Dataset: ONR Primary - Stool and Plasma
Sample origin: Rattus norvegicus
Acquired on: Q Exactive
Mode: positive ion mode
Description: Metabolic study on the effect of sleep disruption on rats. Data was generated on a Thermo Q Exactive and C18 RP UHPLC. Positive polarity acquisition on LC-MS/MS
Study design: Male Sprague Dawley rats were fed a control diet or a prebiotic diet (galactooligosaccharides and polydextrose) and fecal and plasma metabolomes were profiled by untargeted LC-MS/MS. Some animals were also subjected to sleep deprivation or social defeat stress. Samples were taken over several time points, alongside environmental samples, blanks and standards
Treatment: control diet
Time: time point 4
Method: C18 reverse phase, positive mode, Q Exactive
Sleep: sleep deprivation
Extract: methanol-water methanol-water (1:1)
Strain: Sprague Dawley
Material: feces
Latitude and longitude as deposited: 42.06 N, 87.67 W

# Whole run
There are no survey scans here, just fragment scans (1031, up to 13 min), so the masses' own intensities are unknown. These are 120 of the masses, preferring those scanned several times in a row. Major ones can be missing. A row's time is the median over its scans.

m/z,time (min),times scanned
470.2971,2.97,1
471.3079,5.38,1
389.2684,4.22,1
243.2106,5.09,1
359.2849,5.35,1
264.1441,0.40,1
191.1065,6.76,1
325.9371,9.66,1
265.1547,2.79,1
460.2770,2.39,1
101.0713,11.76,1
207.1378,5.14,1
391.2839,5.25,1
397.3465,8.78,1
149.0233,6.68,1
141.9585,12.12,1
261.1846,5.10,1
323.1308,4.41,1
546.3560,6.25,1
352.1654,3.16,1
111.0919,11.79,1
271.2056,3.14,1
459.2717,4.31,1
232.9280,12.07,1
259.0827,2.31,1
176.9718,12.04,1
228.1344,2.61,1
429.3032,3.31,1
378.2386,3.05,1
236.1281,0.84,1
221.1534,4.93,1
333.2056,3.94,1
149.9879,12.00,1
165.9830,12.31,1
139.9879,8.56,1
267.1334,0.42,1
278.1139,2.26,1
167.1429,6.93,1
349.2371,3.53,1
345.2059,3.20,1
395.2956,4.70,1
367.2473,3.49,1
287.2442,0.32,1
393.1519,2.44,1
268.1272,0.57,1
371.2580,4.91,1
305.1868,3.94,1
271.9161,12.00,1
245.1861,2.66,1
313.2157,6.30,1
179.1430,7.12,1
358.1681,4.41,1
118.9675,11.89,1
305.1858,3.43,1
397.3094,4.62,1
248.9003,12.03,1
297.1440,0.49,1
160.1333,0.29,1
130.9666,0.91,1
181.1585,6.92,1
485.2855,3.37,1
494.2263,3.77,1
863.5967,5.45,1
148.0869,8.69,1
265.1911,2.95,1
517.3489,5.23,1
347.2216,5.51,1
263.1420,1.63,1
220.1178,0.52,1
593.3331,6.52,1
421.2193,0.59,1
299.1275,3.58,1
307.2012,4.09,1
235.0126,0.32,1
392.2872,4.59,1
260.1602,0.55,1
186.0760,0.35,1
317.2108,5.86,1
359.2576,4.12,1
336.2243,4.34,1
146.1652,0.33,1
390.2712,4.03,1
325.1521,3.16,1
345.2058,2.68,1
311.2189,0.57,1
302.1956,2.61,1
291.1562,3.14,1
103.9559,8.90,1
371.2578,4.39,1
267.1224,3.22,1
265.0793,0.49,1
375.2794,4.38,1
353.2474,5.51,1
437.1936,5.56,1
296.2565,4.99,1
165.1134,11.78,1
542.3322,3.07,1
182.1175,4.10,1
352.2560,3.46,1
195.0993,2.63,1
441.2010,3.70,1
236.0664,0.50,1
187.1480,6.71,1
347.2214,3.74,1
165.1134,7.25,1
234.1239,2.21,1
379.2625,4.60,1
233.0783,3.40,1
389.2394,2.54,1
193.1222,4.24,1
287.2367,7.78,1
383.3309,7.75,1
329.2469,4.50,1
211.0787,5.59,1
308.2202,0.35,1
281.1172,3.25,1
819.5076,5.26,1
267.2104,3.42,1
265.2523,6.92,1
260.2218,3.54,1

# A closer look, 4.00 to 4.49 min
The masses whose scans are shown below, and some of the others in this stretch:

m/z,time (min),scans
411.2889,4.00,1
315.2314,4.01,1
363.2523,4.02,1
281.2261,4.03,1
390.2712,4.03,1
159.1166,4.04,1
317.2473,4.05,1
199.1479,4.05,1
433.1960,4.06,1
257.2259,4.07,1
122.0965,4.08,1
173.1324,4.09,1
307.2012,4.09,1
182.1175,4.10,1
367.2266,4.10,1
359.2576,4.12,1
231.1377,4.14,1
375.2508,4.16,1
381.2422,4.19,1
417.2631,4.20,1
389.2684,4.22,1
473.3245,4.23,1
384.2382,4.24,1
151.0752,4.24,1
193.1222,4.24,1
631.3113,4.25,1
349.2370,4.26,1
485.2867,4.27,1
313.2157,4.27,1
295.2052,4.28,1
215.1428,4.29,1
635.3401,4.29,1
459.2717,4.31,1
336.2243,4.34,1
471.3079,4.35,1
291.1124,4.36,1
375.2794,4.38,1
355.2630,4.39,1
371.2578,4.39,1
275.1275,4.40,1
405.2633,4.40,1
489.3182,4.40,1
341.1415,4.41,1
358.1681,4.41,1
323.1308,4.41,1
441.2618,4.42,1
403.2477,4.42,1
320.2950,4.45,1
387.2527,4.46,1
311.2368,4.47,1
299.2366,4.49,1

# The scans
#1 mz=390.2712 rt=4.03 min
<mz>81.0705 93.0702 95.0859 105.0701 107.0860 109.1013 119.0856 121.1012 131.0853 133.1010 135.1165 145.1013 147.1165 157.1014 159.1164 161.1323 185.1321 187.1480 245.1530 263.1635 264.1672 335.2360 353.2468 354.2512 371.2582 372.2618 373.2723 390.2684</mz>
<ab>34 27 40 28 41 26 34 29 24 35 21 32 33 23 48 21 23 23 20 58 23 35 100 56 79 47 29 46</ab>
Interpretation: Ion formula probably C24H37O4+. The selected precursor is its M+1 isotope peak. (p = 0.82)

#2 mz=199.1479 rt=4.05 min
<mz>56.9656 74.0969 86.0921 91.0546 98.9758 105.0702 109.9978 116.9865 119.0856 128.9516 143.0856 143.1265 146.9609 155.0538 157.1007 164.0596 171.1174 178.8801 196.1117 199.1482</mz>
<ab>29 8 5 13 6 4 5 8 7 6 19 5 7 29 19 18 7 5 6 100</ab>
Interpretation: Ion formula C15H19+; adduct and structure open. This scan alone may not settle the call.

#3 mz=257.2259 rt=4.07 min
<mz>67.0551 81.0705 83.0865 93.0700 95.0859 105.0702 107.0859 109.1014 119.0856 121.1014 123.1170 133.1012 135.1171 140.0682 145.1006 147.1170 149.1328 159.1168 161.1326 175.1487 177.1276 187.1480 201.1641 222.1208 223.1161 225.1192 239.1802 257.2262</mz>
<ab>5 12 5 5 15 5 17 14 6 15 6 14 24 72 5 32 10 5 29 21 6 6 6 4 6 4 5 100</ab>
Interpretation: Ion formula C19H29+; adduct and structure open. (p = 1.00)

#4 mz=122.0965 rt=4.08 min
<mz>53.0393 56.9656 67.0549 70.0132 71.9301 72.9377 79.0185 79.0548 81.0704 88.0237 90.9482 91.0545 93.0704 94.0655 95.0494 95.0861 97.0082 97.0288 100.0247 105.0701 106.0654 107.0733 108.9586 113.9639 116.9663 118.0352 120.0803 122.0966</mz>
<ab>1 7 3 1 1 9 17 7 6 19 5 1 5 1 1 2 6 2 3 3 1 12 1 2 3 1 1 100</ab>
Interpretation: Ion formula C8H12N+; adduct and structure open.

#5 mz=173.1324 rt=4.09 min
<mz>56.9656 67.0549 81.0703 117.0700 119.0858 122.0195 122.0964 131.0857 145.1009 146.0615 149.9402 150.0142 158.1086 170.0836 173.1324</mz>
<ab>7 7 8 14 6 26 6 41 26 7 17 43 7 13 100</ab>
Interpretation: Ion formula C13H17+; adduct and structure open.

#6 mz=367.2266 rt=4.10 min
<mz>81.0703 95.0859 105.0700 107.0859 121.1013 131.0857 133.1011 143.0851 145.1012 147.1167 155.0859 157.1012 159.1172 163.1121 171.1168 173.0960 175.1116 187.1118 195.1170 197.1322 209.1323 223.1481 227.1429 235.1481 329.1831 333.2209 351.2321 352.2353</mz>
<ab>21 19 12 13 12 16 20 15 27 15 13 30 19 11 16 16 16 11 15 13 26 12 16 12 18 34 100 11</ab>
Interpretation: Ion formula probably C24H31O3+. (p = 0.74)

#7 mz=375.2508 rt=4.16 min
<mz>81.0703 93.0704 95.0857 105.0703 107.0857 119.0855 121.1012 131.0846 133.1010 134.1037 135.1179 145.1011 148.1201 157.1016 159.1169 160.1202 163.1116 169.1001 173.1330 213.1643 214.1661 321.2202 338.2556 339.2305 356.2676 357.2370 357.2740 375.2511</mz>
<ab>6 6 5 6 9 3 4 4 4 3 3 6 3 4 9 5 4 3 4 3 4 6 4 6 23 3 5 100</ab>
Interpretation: Precursor loses 2 H2O to 339.2305, 3 H2O to 321.2202. Small ions: 159.1169 C12H15+, 107.0857 C8H11+, 105.0703 C8H9+, 93.0704 C7H9+, 81.0703 C6H9+.

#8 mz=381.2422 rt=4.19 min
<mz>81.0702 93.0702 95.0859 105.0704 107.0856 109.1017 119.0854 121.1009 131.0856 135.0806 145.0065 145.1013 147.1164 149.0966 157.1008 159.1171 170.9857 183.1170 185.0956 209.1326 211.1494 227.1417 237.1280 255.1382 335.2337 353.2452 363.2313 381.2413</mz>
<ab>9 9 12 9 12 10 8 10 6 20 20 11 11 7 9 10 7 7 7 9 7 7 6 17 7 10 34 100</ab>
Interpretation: Ion formula C25H33O3+; adduct and structure open. (p = 0.99)

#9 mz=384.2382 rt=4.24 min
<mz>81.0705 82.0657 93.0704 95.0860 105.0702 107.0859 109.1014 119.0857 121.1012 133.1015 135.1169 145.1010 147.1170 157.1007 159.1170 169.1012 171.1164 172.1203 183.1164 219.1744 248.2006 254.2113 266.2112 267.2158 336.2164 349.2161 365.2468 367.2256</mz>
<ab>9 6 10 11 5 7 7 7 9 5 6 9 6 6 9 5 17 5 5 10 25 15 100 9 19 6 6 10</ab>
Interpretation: Ion formula probably C20H34NO6+. (p = 0.76)

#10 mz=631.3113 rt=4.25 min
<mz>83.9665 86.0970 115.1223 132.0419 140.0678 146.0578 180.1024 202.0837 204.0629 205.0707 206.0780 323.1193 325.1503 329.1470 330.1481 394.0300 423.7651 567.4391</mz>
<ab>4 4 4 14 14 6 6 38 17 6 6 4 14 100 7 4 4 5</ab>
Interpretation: Ion formula probably C33H44N4NaO7+. (p = 0.51).
Candidates for C33H44N4O7 [M+Na]+, with the chance of each:
  CCC1=C(C)C(Cc2[nH]c(Cc3[nH]c(CC4NC(=O)C(C)=C4CCO)c(C)c3CCC(=O)O)c(CCC(=O)O)c2C)NC1=O, p=25%
  something else, p=75%

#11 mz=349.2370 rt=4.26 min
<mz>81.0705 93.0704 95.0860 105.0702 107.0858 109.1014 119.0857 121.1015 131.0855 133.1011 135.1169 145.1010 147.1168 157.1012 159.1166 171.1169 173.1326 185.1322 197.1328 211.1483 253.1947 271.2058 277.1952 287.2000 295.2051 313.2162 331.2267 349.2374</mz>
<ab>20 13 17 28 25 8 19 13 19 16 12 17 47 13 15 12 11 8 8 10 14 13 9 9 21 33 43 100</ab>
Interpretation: Tentatively Alfadolone, CC12CC(=O)C3C(CCC4CC(O)CCC43C)C1CCC2C(=O)CO or a related isomer (C21H32O4, [M+H]+). (p = 0.68).
Candidates for C21H32O4 [M+H]+, with the chance of each:
  Alfadolone, CC12CC(=O)C3C(CCC4CC(O)CCC43C)C1CCC2C(=O)CO, p=23%
  CC(=O)C1(O)CCC2C3CCC4CC(O)CCC4(C)C3C(=O)CC21C, p=20%
  CC(=O)C1CCC2C3CCC4CC(O)C(O)CC4(C)C3C(=O)CC12C, p=7%
  something else, p=50%

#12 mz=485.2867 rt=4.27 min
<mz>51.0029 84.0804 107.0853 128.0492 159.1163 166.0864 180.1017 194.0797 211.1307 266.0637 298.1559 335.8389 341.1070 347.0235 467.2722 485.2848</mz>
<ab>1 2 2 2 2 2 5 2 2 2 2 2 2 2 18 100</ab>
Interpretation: Small ions: 128.0492 C9H6N+, 107.0853 C8H11+, 84.0804 C5H10N+.

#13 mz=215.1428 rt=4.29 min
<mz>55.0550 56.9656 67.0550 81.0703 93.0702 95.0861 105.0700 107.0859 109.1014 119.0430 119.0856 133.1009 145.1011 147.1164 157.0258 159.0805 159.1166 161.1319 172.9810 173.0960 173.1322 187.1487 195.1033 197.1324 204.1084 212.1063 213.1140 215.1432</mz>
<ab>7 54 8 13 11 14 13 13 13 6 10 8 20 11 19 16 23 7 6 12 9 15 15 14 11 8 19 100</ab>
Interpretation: Ion formula C15H19O+; adduct and structure open. (p = 1.00).
Candidates for C15H20O2 [M+H-H2O]+, with the chance of each:
  C=C1C(=O)OC2CC3(C)CCCC(=C)C3CC12, p=26%
  Frullanolide, C=C1C(=O)OC2C3=C(C)CCCC3(C)CCC12, p=5%
  something else, p=69%

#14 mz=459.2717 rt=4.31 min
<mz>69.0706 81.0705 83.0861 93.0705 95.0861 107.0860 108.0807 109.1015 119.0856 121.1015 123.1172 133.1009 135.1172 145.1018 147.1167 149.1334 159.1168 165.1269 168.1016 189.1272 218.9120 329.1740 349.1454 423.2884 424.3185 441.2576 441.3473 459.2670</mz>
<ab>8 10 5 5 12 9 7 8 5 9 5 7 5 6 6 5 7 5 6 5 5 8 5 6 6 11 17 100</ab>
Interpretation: Small ions: 121.1015 C9H13+, 109.1015 C8H13+, 107.0860 C8H11+, 95.0861 C7H11+, 81.0705 C6H9+.

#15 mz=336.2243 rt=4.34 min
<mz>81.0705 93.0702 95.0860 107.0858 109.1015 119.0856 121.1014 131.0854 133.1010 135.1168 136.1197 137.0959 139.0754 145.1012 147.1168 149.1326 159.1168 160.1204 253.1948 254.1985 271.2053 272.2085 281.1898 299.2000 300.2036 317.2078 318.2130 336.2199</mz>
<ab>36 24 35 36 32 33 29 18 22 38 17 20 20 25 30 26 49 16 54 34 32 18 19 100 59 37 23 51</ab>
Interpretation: Ion C20H31O4+, likely [M+H]+ of C20H30O4; structure open. The selected precursor is its M+1 isotope peak. (p = 0.76)

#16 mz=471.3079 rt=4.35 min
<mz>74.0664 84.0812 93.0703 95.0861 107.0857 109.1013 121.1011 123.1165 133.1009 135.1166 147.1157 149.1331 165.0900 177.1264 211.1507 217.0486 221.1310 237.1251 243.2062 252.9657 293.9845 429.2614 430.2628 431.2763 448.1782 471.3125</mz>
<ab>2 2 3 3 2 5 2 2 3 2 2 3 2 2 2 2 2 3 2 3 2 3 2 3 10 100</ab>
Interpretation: Precursor loses C3H6 to 429.2614. Small ions: 149.1331 C11H17+, 133.1009 C10H13+, 109.1013 C8H13+, 95.0861 C7H11+, 93.0703 C7H9+.

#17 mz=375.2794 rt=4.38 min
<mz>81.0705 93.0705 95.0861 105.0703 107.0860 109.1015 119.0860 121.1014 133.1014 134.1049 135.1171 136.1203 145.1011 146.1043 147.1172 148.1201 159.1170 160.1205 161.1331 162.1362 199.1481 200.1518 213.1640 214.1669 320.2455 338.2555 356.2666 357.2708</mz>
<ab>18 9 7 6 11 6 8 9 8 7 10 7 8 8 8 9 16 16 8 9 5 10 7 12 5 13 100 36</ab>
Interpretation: Small ions: 159.1170 C12H15+, 135.1171 C10H15+, 107.0860 C8H11+, 93.0705 C7H9+, 81.0705 C6H9+.

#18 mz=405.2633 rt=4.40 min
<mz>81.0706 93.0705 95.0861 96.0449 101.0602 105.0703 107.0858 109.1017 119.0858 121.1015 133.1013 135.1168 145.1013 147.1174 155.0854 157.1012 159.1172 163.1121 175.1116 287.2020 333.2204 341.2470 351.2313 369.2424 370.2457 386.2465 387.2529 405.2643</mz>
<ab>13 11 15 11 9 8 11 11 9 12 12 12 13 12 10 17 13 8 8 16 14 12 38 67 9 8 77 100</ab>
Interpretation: Level 3: related to the [M+H]+ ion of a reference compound, CC(CCC(=O)O)C1CCC2C3C(=O)CC4CC(=O)CCC4(C)C3CCC12C, with +O (+15.9949 Da). Ion C24H37O5+, neutral C24H36O5. The scaffold is a hypothesis.

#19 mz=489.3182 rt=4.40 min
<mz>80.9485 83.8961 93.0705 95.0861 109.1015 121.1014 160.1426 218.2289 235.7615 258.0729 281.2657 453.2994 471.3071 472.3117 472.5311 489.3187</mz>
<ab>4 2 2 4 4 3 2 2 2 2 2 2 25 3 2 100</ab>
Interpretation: Ion formula C27H46NaO6+; adduct and structure open. (p = 0.92)

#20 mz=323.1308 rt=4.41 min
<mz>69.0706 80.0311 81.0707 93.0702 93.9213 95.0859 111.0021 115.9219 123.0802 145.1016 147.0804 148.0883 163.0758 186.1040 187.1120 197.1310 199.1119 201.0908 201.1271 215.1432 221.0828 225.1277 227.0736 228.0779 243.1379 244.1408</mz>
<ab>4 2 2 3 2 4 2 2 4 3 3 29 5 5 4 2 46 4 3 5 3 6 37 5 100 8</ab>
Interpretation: Tentative formulas, best first: C17H23O4S+ 0.85.

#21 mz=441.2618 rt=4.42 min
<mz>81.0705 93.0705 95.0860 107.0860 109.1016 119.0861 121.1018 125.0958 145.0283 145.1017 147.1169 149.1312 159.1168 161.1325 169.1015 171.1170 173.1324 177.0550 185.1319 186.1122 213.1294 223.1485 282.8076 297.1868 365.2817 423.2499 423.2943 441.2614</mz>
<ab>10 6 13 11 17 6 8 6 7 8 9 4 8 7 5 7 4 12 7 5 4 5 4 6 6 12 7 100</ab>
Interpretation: Ion formula probably C25H38NaO5+. This scan alone may not settle the call. (p = 0.75)

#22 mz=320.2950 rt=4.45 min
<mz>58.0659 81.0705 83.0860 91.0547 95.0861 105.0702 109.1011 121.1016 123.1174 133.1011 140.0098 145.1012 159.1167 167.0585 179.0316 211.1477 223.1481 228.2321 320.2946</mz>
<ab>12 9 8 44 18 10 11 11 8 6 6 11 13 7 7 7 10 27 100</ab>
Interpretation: Ion formula probably C21H38NO+. (p = 0.75).
Candidates, with the chance of each:
  benzyl-(2-hydroxydodecyl)-dimethylazanium, CCCCCCCCCCC(O)C[N+](C)(C)Cc1ccccc1 as [M]+, p=29%
  N-propan-2-yloctadeca-9,12,15-trienamide, CCC=CCC=CCC=CCCCCCCCC(=O)NC(C)C as [M+H]+, p=10%
  something else, p=61%

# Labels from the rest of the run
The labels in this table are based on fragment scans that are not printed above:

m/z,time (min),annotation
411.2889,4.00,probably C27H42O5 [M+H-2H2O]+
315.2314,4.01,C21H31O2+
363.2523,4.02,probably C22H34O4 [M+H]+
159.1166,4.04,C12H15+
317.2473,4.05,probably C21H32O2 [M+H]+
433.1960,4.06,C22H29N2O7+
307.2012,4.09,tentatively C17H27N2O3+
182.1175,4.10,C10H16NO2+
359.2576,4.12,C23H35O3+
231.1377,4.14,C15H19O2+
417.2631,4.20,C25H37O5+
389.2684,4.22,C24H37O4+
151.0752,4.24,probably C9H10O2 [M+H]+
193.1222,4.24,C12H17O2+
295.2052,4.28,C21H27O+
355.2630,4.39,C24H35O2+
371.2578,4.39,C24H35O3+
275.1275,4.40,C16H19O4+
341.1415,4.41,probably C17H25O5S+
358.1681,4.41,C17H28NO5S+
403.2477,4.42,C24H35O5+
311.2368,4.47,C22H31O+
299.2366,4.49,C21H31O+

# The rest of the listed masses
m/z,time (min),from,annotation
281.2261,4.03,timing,probably [M+H-2H2O]+ of the molecule that gives 317.2473 (C21H32O2)
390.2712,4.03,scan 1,perhaps an isotope peak of C24H37O4+
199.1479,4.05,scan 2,probably C15H19+
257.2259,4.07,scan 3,C19H29+
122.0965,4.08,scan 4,probably C8H12N+
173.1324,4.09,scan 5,probably C13H17+
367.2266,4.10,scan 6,tentatively C24H31O3+
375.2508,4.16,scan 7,unknown
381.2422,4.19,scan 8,C25H33O3+
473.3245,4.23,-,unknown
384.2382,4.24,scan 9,tentatively C20H34NO6+
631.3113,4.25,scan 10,tentatively C33H44N4NaO7+
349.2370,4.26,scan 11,"tentatively Alfadolone or an isomer, C21H32O4 [M+H]+"
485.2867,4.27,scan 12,unknown
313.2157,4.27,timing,probably [M+H-2H2O]+ of the molecule that gives 349.2370 (tentatively Alfadolone or an isomer)
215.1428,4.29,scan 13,C15H19O+
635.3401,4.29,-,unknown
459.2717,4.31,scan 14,unknown
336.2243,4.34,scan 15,perhaps an isotope peak of C20H31O4+
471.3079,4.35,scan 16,unknown
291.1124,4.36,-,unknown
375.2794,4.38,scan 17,unknown
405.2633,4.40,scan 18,probably C24H36O5 [M+H]+
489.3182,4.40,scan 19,C27H46NaO6+
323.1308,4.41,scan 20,unknown
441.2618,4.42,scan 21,tentatively C25H38NaO5+
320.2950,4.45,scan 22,tentatively C21H38NO+
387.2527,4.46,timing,probably [M+H-H2O]+ of the molecule that gives 405.2633 (C24H36O5)

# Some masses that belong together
- At 4.05 min, 2 masses probably come from one molecule, C21H32O2: 317.2473 [M+H]+ and 281.2261 [M+H-2H2O]+.
- At 4.26 min, 2 masses probably come from one molecule, tentatively Alfadolone or an isomer (C21H32O4): 349.2370 [M+H]+ and 313.2157 [M+H-2H2O]+.
- At 4.40 min, 2 masses probably come from one molecule, C24H36O5: 405.2633 [M+H]+ and 387.2527 [M+H-H2O]+.